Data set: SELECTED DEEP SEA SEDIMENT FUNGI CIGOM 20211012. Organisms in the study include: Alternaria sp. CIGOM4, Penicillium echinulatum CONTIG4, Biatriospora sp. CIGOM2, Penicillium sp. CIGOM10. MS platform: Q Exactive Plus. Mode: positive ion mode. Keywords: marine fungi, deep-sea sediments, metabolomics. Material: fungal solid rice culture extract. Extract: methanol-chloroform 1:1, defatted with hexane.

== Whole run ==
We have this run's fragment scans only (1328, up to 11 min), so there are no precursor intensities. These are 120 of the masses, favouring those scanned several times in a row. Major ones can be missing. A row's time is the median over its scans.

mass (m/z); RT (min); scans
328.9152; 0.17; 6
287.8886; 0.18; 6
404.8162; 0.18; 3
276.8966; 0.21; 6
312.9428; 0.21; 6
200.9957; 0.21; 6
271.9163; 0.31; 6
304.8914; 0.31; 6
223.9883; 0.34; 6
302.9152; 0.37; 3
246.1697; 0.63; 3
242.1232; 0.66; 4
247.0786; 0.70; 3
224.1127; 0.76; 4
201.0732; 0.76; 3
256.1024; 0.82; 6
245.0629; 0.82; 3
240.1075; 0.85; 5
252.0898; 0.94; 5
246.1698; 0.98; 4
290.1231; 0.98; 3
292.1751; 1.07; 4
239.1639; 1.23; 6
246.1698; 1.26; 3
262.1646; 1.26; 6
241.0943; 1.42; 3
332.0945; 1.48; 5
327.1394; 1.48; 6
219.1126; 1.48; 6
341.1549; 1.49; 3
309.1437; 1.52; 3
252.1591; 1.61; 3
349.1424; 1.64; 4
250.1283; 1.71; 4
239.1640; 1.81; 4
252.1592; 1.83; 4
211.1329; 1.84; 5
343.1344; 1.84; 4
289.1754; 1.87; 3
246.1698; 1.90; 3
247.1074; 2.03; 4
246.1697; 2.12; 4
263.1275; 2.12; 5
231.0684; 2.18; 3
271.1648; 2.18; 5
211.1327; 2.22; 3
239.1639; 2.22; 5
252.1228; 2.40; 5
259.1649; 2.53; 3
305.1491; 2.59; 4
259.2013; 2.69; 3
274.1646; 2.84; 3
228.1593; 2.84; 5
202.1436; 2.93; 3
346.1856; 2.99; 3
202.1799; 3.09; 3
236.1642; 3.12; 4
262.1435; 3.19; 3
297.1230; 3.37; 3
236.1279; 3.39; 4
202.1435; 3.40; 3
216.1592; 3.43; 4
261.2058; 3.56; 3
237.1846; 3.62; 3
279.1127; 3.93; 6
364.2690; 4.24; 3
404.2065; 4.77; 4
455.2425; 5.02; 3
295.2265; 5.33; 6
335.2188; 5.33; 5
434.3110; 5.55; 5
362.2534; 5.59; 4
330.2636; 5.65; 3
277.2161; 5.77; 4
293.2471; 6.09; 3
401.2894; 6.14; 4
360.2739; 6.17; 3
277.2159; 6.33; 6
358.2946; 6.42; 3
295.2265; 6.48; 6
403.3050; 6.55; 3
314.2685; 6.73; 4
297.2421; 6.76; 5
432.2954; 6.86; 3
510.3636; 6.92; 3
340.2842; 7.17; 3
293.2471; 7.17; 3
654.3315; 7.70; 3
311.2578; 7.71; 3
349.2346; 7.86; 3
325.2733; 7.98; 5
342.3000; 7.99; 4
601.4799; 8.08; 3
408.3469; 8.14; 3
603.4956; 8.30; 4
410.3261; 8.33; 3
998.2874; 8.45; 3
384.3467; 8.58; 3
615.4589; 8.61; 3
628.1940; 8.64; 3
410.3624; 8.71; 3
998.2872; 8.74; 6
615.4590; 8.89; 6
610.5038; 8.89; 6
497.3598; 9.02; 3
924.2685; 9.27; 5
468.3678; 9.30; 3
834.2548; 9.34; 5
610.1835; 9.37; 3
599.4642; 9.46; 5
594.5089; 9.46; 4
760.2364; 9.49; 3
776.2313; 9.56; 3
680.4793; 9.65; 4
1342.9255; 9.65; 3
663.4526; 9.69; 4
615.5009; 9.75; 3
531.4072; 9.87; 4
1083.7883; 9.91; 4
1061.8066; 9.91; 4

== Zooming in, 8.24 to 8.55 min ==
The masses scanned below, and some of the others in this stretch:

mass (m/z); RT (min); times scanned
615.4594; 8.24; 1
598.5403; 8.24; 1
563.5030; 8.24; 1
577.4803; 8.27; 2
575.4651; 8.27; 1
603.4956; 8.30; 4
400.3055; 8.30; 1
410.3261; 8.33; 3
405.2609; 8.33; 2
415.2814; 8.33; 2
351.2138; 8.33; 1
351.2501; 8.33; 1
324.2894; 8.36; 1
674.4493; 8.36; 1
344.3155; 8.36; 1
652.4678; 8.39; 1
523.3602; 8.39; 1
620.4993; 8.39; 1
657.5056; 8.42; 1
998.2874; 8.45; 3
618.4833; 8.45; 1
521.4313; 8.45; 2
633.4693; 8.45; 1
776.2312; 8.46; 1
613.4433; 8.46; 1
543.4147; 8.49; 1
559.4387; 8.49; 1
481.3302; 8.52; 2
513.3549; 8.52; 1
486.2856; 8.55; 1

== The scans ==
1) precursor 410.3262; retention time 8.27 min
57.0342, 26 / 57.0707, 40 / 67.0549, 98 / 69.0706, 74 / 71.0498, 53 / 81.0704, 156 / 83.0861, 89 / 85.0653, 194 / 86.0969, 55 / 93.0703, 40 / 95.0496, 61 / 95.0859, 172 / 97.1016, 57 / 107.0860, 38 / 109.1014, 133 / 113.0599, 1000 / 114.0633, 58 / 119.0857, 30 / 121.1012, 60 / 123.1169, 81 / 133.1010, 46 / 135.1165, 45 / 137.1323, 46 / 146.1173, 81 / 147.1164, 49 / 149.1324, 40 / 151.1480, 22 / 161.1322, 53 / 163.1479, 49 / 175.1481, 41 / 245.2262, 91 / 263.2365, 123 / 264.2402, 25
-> Ion C24H44NO4+, likely [M+NH4]+ of C24H40O4; structure open.
Annotated peaks: m/z 263.2365 C18H31O+ (C6H13NO3 lost); m/z 245.2262 C18H29+ (C6H15NO4 lost); m/z 175.1481 C13H19+; m/z 163.1479 C12H19+; m/z 161.1322 C12H17+; m/z 147.1164 C11H15+; m/z 137.1323 C10H17+; m/z 133.1010 C10H13+; m/z 123.1169 C9H15+; m/z 113.0599 C6H9O2+; m/z 109.1014 C8H13+; m/z 97.1016 C7H13+; m/z 95.0859 C7H11+; m/z 95.0496 C6H7O+; m/z 93.0703 C7H9+; m/z 85.0653 C5H9O+; m/z 83.0861 C6H11+; m/z 81.0704 C6H9+; m/z 71.0498 C4H7O+; m/z 69.0706 C5H9+; m/z 67.0549 C5H7+

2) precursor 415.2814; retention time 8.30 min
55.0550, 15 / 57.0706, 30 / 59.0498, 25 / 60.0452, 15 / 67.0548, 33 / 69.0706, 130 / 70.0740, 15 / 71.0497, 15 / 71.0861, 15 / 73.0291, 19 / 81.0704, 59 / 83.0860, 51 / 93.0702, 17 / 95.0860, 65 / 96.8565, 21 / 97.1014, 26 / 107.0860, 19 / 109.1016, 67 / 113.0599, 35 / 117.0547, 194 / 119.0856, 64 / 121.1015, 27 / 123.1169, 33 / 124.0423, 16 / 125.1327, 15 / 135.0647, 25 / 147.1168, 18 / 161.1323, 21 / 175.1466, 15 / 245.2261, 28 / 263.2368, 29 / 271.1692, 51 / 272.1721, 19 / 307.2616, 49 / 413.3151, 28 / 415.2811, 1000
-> Comes out with scan 1, and together they fit one molecule, C24H40O4, as [M+NH4]+ there and [M+Na]+ here. So this ion is probably C24H40NaO4+.
Annotated peaks: m/z 415.2811 precursor; m/z 307.2616 C18H36NaO2+ (C6H4O2 lost); m/z 263.2368 C18H31O+ (C6H9NaO3 lost); m/z 245.2261 C18H29+ (C6H11NaO4 lost); m/z 161.1323 C12H17+; m/z 147.1168 C11H15+; m/z 135.0647 C5H11O4+; m/z 125.1327 C9H17+; m/z 123.1169 C9H15+; m/z 119.0856 C9H11+; m/z 117.0547 C5H9O3+; m/z 113.0599 C6H9O2+; m/z 109.1016 C8H13+; m/z 107.0860 C8H11+; m/z 97.1014 C7H13+; m/z 95.0860 C7H11+; m/z 93.0702 C7H9+; m/z 83.0860 C6H11+; m/z 81.0704 C6H9+; m/z 73.0291 C3H5O2+; m/z 71.0861 C5H11+; m/z 71.0497 C4H7O+; m/z 69.0706 C5H9+; m/z 67.0548 C5H7+; m/z 59.0498 C3H7O+; m/z 57.0706 C4H9+; m/z 55.0550 C4H7+

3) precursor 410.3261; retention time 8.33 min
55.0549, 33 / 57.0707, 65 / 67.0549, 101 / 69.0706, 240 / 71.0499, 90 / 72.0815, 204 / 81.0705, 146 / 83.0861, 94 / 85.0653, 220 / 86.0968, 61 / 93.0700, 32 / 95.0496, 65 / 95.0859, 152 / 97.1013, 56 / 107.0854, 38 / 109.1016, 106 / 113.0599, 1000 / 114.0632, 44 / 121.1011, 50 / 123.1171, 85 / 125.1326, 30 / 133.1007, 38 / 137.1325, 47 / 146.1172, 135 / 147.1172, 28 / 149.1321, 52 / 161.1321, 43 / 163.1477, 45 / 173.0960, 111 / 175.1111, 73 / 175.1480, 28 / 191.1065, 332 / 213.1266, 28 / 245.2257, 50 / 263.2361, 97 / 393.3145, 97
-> The ion is C24H44NO4+.
Annotated peaks: m/z 191.1065 C12H15O2+; m/z 175.1111 C12H15O+; m/z 173.0960 C12H13O+; m/z 163.1477 C12H19+; m/z 161.1321 C12H17+; m/z 149.1321 C11H17+; m/z 137.1325 C10H17+; m/z 123.1171 C9H15+; m/z 113.0599 C6H9O2+; m/z 109.1016 C8H13+; m/z 97.1013 C7H13+; m/z 95.0859 C7H11+; m/z 95.0496 C6H7O+; m/z 85.0653 C5H9O+; m/z 83.0861 C6H11+; m/z 81.0705 C6H9+; m/z 71.0499 C4H7O+; m/z 69.0706 C5H9+; m/z 67.0549 C5H7+; m/z 57.0707 C4H9+

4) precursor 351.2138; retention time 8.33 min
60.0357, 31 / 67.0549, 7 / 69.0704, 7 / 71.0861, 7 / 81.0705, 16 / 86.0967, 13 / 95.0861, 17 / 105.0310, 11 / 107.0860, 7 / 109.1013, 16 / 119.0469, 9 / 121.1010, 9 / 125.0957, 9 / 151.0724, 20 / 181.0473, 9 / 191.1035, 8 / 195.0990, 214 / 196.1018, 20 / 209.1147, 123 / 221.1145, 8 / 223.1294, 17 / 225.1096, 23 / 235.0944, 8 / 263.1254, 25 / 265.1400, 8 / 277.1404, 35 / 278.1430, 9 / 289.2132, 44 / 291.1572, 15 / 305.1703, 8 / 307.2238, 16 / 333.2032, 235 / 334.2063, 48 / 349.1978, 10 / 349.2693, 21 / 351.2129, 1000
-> Tentative composition C18H32NaO5+. The call may need more than this one scan.
Annotated peaks: m/z 351.2129 precursor; m/z 333.2032 C18H30NaO4+ (H2O lost); m/z 291.1572 C15H24NaO4+ (C3H8O lost); m/z 263.1254 C13H20NaO4+ (C5H12O lost); m/z 225.1096 C10H18NaO4+ (C8H14O lost); m/z 209.1147 C10H18NaO3+ (C8H14O2 lost); m/z 195.0990 C9H16NaO3+ (C9H16O2 lost); m/z 151.0724 C7H12NaO2+; m/z 109.1013 C8H13+; m/z 105.0310 C5H6NaO+; m/z 95.0861 C7H11+; m/z 81.0705 C6H9+

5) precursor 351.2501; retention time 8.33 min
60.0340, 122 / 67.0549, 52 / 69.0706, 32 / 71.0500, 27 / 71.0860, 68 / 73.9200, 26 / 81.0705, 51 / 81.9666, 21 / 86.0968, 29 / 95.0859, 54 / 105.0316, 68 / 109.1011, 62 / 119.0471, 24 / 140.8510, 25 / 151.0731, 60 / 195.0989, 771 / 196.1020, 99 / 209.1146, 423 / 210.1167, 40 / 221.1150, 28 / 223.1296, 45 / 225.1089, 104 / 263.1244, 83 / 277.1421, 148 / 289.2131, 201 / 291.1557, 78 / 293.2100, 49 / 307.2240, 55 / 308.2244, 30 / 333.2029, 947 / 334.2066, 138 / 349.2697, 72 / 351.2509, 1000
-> Ion C19H36NaO4+, likely [M+Na]+ of C19H36O4; structure open.

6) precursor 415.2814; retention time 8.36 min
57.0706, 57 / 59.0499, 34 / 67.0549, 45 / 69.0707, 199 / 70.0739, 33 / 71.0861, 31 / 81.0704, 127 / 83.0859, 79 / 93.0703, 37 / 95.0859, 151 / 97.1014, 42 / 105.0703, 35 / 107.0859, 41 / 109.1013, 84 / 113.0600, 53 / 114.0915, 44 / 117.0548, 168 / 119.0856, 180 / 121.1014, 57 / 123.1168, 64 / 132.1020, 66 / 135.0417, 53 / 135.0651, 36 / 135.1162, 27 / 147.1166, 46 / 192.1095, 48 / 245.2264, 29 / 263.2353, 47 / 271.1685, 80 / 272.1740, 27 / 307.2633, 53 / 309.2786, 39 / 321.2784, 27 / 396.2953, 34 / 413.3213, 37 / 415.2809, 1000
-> Appears at about the same time as scan 1, and the two masses fit one molecule, C24H40O4, as [M+NH4]+ there and [M+Na]+ here. That would make the ion C24H40NaO4+.
Annotated peaks: m/z 415.2809 precursor; m/z 321.2784 C21H37O2+ (C3H3NaO2 lost); m/z 309.2786 C20H37O2+ (C4H3NaO2 lost); m/z 307.2633 C20H35O2+ (C4H5NaO2 lost); m/z 263.2353 C16H32NaO+ (C8H8O3 lost); m/z 245.2264 C18H29+ (C6H11NaO4 lost); m/z 147.1166 C11H15+; m/z 135.0651 C5H11O4+; m/z 135.0417 C6H8NaO2+; m/z 123.1168 C9H15+; m/z 119.0856 C9H11+; m/z 117.0548 C5H9O3+; m/z 113.0600 C6H9O2+; m/z 109.1013 C8H13+; m/z 107.0859 C8H11+; m/z 105.0703 C8H9+; m/z 97.1014 C7H13+; m/z 95.0859 C7H11+; m/z 93.0703 C7H9+; m/z 83.0859 C6H11+; m/z 81.0704 C6H9+; m/z 71.0861 C5H11+; m/z 69.0707 C5H9+; m/z 67.0549 C5H7+; m/z 59.0499 C3H7O+; m/z 57.0706 C4H9+

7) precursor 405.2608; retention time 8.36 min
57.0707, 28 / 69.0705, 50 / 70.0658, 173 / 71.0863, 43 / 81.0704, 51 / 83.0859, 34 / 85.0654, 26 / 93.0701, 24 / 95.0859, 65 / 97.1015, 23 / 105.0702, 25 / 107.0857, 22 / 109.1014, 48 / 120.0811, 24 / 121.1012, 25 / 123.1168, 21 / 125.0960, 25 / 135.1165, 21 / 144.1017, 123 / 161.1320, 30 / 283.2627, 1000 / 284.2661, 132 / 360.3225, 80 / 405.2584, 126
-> Low-mass fragments fit 144.1017 C7H14NO2+, 95.0859 C7H11+, 81.0704 C6H9+.

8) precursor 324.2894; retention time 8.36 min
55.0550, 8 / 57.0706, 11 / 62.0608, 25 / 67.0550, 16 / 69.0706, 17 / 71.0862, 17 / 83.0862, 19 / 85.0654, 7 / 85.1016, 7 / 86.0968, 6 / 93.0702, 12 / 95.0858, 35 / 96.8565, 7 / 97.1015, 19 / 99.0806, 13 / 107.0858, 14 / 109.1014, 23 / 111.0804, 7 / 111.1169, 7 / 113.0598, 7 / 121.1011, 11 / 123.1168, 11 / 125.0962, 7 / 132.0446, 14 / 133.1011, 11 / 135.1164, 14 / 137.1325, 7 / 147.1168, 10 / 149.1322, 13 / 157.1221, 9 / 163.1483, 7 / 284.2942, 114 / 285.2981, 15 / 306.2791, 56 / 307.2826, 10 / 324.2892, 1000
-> Ion C20H38NO2+, likely [M+H]+ of C20H37NO2; structure open.
Annotated peaks: m/z 324.2892 precursor; m/z 306.2791 C20H36NO+ (H2O lost); m/z 163.1483 C12H19+ (C8H19NO2 lost); m/z 157.1221 C9H17O2+ (C11H21N lost); m/z 149.1322 C11H17+ (C9H21NO2 lost); m/z 147.1168 C11H15+; m/z 137.1325 C10H17+ (C10H21NO2 lost); m/z 133.1011 C10H13+; m/z 125.0962 C8H13O+ (C12H25NO lost); m/z 123.1168 C9H15+; m/z 113.0598 C6H9O2+; m/z 111.1169 C8H15+; m/z 111.0804 C7H11O+; m/z 109.1014 C8H13+; m/z 107.0858 C8H11+; m/z 99.0806 C6H11O+; m/z 97.1015 C7H13+; m/z 95.0858 C7H11+; m/z 93.0702 C7H9+; m/z 86.0968 C5H12N+; m/z 85.1016 C6H13+; m/z 85.0654 C5H9O+; m/z 83.0862 C6H11+; m/z 71.0862 C5H11+; m/z 69.0706 C5H9+; m/z 67.0550 C5H7+; m/z 62.0608 C2H8NO+; m/z 57.0706 C4H9+; m/z 55.0550 C4H7+

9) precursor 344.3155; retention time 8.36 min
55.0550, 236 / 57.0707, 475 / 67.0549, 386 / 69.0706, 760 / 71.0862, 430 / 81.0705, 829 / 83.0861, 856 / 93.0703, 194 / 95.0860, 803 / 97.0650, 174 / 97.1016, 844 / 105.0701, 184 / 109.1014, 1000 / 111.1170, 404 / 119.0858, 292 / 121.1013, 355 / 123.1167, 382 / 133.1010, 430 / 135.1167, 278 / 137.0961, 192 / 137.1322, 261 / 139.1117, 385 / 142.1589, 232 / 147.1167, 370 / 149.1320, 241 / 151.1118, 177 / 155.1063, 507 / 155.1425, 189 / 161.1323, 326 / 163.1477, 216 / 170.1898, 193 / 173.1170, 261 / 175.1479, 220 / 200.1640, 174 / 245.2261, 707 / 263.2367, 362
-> The ion is C20H42NO3+. Likely class: Fatty Acyls.
Annotated peaks: m/z 263.2367 C18H31O+; m/z 245.2261 C18H29+; m/z 200.1640 C11H22NO2+ (C9H20O lost); m/z 175.1479 C13H19+; m/z 173.1170 C9H17O3+ (C11H25N lost); m/z 170.1898 C11H24N+ (C9H18O3 lost); m/z 163.1477 C12H19+; m/z 161.1323 C12H17+; m/z 155.1425 C10H19O+ (C10H23NO2 lost); m/z 155.1063 C9H15O2+; m/z 151.1118 C10H15O+; m/z 149.1320 C11H17+; m/z 147.1167 C11H15+; m/z 139.1117 C9H15O+; m/z 137.1322 C10H17+; m/z 137.0961 C9H13O+; m/z 133.1010 C10H13+; m/z 123.1167 C9H15+; m/z 119.0858 C9H11+; m/z 111.1170 C8H15+; m/z 109.1014 C8H13+; m/z 105.0701 C8H9+; m/z 97.1016 C7H13+; m/z 97.0650 C6H9O+; m/z 95.0860 C7H11+; m/z 93.0703 C7H9+; m/z 83.0861 C6H11+; m/z 81.0705 C6H9+; m/z 71.0862 C5H11+; m/z 69.0706 C5H9+; m/z 67.0549 C5H7+; m/z 57.0707 C4H9+; m/z 55.0550 C4H7+

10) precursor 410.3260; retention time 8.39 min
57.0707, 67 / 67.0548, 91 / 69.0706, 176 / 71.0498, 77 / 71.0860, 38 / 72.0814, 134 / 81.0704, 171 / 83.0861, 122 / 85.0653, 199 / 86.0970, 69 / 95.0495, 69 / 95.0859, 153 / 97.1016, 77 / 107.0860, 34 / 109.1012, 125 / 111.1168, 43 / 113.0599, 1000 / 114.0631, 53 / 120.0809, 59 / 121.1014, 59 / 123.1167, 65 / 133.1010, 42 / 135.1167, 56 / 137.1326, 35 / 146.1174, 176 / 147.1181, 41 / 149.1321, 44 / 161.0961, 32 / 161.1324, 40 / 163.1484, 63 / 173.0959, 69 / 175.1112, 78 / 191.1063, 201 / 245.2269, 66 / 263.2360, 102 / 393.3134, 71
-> Ion C24H44NO4+, likely [M+NH4]+ of C24H40O4; structure open.
Annotated peaks: m/z 245.2269 C18H29+ (C6H15NO4 lost); m/z 191.1063 C12H15O2+; m/z 175.1112 C12H15O+; m/z 173.0959 C12H13O+; m/z 163.1484 C12H19+; m/z 149.1321 C11H17+; m/z 133.1010 C10H13+; m/z 123.1167 C9H15+; m/z 113.0599 C6H9O2+; m/z 111.1168 C8H15+; m/z 109.1012 C8H13+; m/z 97.1016 C7H13+; m/z 95.0859 C7H11+; m/z 95.0495 C6H7O+; m/z 85.0653 C5H9O+; m/z 83.0861 C6H11+; m/z 81.0704 C6H9+; m/z 71.0498 C4H7O+; m/z 69.0706 C5H9+; m/z 67.0548 C5H7+; m/z 57.0707 C4H9+

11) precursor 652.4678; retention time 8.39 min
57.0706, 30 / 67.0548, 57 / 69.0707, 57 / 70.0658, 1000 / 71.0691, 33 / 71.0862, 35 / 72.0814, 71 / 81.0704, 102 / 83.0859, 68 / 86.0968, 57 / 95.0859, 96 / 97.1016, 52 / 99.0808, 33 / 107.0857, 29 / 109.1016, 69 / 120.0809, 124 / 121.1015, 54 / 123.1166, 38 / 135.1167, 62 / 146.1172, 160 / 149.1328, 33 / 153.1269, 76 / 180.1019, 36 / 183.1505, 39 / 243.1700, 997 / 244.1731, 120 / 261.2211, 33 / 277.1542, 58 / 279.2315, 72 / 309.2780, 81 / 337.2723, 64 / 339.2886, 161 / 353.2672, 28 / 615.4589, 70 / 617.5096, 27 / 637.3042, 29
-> Low-mass fragments fit 120.0809 C8H10N+, 109.1016 C8H13+, 97.1016 C7H13+, 95.0859 C7H11+, 86.0968 C5H12N+, 83.0859 C6H11+, 81.0704 C6H9+.

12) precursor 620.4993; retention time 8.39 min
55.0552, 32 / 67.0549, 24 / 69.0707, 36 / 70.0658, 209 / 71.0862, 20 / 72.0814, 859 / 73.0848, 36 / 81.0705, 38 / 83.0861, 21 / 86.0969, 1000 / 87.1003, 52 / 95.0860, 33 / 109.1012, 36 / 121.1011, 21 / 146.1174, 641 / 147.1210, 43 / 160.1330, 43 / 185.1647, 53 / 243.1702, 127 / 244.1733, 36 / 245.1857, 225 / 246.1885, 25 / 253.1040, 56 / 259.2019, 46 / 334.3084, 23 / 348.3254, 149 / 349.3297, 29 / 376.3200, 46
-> Tentative composition C36H66N3O5+.
Annotated peaks: m/z 259.2019 C13H27N2O3+; m/z 245.1857 C12H25N2O3+; m/z 243.1702 C12H23N2O3+; m/z 185.1647 C10H21N2O+; m/z 160.1330 C8H18NO2+; m/z 146.1174 C7H16NO2+; m/z 86.0969 C5H12N+; m/z 72.0814 C4H10N+; m/z 70.0658 C4H8N+

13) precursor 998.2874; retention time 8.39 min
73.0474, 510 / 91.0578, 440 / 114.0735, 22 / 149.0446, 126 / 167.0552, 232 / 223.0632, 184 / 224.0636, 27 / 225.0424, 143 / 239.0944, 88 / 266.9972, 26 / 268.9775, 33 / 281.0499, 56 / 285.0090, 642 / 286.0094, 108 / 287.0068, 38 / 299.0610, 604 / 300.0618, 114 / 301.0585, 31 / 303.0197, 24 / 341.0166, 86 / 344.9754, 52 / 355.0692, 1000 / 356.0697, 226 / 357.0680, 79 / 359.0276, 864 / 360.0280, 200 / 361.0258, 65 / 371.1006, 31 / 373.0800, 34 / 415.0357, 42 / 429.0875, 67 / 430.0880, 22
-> Reads as siloxane background ion.

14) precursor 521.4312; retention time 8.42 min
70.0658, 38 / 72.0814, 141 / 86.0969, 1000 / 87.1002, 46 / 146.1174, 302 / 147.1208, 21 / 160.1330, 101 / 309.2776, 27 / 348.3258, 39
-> Tentative formulas, best first: C31H57N2O4+ 0.85. If right, neutral C31H56N2O4, [M+H]+. Assuming C31H57N2O4+: fragment formulas: 160.1330 C8H18NO2+, 146.1174 C7H16NO2+, 86.0969 C5H12N+, 72.0814 C4H10N+.

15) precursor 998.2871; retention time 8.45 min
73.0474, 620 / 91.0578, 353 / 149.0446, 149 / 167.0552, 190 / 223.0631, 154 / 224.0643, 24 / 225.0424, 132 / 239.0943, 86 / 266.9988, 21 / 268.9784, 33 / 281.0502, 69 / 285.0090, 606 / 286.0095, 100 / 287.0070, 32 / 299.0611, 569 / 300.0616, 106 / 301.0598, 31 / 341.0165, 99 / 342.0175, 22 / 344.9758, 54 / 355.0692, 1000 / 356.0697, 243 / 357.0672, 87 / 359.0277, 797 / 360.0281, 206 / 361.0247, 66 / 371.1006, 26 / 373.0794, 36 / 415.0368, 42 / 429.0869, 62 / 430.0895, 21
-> Reads as siloxane background ion.

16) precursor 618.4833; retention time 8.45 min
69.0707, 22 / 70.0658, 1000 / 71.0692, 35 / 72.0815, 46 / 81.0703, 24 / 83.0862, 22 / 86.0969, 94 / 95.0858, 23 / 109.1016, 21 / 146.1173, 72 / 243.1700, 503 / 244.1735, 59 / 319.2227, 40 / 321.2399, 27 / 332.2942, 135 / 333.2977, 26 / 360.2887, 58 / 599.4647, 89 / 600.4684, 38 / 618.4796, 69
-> Tentative composition C36H64N3O5+.
Annotated peaks: m/z 618.4796 precursor; m/z 243.1700 C12H23N2O3+; m/z 146.1173 C7H16NO2+; m/z 86.0969 C5H12N+; m/z 72.0815 C4H10N+; m/z 70.0658 C4H8N+

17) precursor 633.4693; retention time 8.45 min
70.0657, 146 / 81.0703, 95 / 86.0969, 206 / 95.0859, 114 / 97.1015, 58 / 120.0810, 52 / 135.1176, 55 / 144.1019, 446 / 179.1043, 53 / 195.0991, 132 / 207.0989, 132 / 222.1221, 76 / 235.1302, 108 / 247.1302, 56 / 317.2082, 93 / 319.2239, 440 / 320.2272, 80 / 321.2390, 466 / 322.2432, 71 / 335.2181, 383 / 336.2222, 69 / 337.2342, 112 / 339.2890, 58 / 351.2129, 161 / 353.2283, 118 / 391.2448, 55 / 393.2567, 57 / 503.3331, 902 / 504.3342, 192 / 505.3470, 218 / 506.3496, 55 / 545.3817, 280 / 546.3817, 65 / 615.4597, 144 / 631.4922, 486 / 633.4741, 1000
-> Precursor loses H2O to 615.4597. Low-mass fragments fit 144.1019 C7H14NO2+, 120.0810 C8H10N+, 97.1015 C7H13+, 95.0859 C7H11+, 86.0969 C5H12N+, 81.0703 C6H9+. Commonly read as 86.0969 (leucine or isoleucine immonium), though other structures fit.

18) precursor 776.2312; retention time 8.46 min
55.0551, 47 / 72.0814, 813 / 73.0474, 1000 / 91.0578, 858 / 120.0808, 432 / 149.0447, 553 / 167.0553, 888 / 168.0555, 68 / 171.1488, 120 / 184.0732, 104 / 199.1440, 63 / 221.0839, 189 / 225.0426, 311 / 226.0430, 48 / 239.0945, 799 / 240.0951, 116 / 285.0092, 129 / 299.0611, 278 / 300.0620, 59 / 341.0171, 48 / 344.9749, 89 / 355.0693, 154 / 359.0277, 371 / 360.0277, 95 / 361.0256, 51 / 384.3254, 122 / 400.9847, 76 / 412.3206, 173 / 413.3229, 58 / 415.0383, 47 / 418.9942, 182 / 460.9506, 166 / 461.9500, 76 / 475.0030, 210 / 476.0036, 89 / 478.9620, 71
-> Low-mass fragments fit 168.0555 C10H6N3+, 149.0447 C5H9O5+, 120.0808 C8H10N+. Commonly read as 120.0808 (phenylalanine immonium), though other structures fit.

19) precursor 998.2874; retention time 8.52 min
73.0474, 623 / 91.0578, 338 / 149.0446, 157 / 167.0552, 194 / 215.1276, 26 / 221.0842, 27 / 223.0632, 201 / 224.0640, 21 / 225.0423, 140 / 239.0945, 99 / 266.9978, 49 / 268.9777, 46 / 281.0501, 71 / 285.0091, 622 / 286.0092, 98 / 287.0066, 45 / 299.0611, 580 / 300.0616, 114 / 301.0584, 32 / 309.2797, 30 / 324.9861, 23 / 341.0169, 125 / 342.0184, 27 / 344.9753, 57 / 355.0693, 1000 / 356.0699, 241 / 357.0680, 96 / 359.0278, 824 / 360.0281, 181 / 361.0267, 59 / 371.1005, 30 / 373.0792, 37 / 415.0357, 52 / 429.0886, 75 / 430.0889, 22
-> Reads as siloxane background ion.

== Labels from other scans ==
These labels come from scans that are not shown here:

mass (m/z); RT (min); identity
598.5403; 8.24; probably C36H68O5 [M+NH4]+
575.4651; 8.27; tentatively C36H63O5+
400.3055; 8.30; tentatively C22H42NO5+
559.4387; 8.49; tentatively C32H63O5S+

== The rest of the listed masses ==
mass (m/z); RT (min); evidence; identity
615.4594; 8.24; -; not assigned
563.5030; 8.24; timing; probably [M+H-H2O]+ of the molecule that gives 598.5403 (C36H68O5)
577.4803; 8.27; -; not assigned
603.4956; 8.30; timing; probably [M+Na]+ of the molecule that gives 598.5403 (C36H68O5)
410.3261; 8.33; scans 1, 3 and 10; probably C24H40O4 [M+NH4]+
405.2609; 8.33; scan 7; not assigned
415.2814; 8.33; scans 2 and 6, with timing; probably [M+Na]+ of the molecule that gives 410.3261 (C24H40O4)
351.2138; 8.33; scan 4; tentatively C18H32NaO5+
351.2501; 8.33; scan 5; probably C19H36O4 [M+Na]+
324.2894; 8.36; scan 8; probably C20H37NO2 [M+H]+
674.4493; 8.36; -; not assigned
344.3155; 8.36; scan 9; C20H42NO3+
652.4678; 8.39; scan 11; not assigned
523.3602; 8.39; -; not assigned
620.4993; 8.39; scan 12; tentatively C36H66N3O5+
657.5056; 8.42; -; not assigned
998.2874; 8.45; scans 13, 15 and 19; probably a siloxane background ion
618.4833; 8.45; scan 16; tentatively C36H64N3O5+
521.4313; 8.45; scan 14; not assigned
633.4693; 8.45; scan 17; not assigned
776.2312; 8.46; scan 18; not assigned
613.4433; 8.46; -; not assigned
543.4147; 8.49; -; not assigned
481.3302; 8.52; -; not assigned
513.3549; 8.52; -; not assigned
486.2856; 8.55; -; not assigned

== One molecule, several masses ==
- At 8.24 min, 3 masses probably come from one molecule, C36H68O5: 598.5403 [M+NH4]+, 603.4956 [M+Na]+ and 563.5030 [M+H-H2O]+.
- At 8.33 min, 2 masses probably come from one molecule, C24H40O4: 410.3261 [M+NH4]+ and 415.2814 [M+Na]+.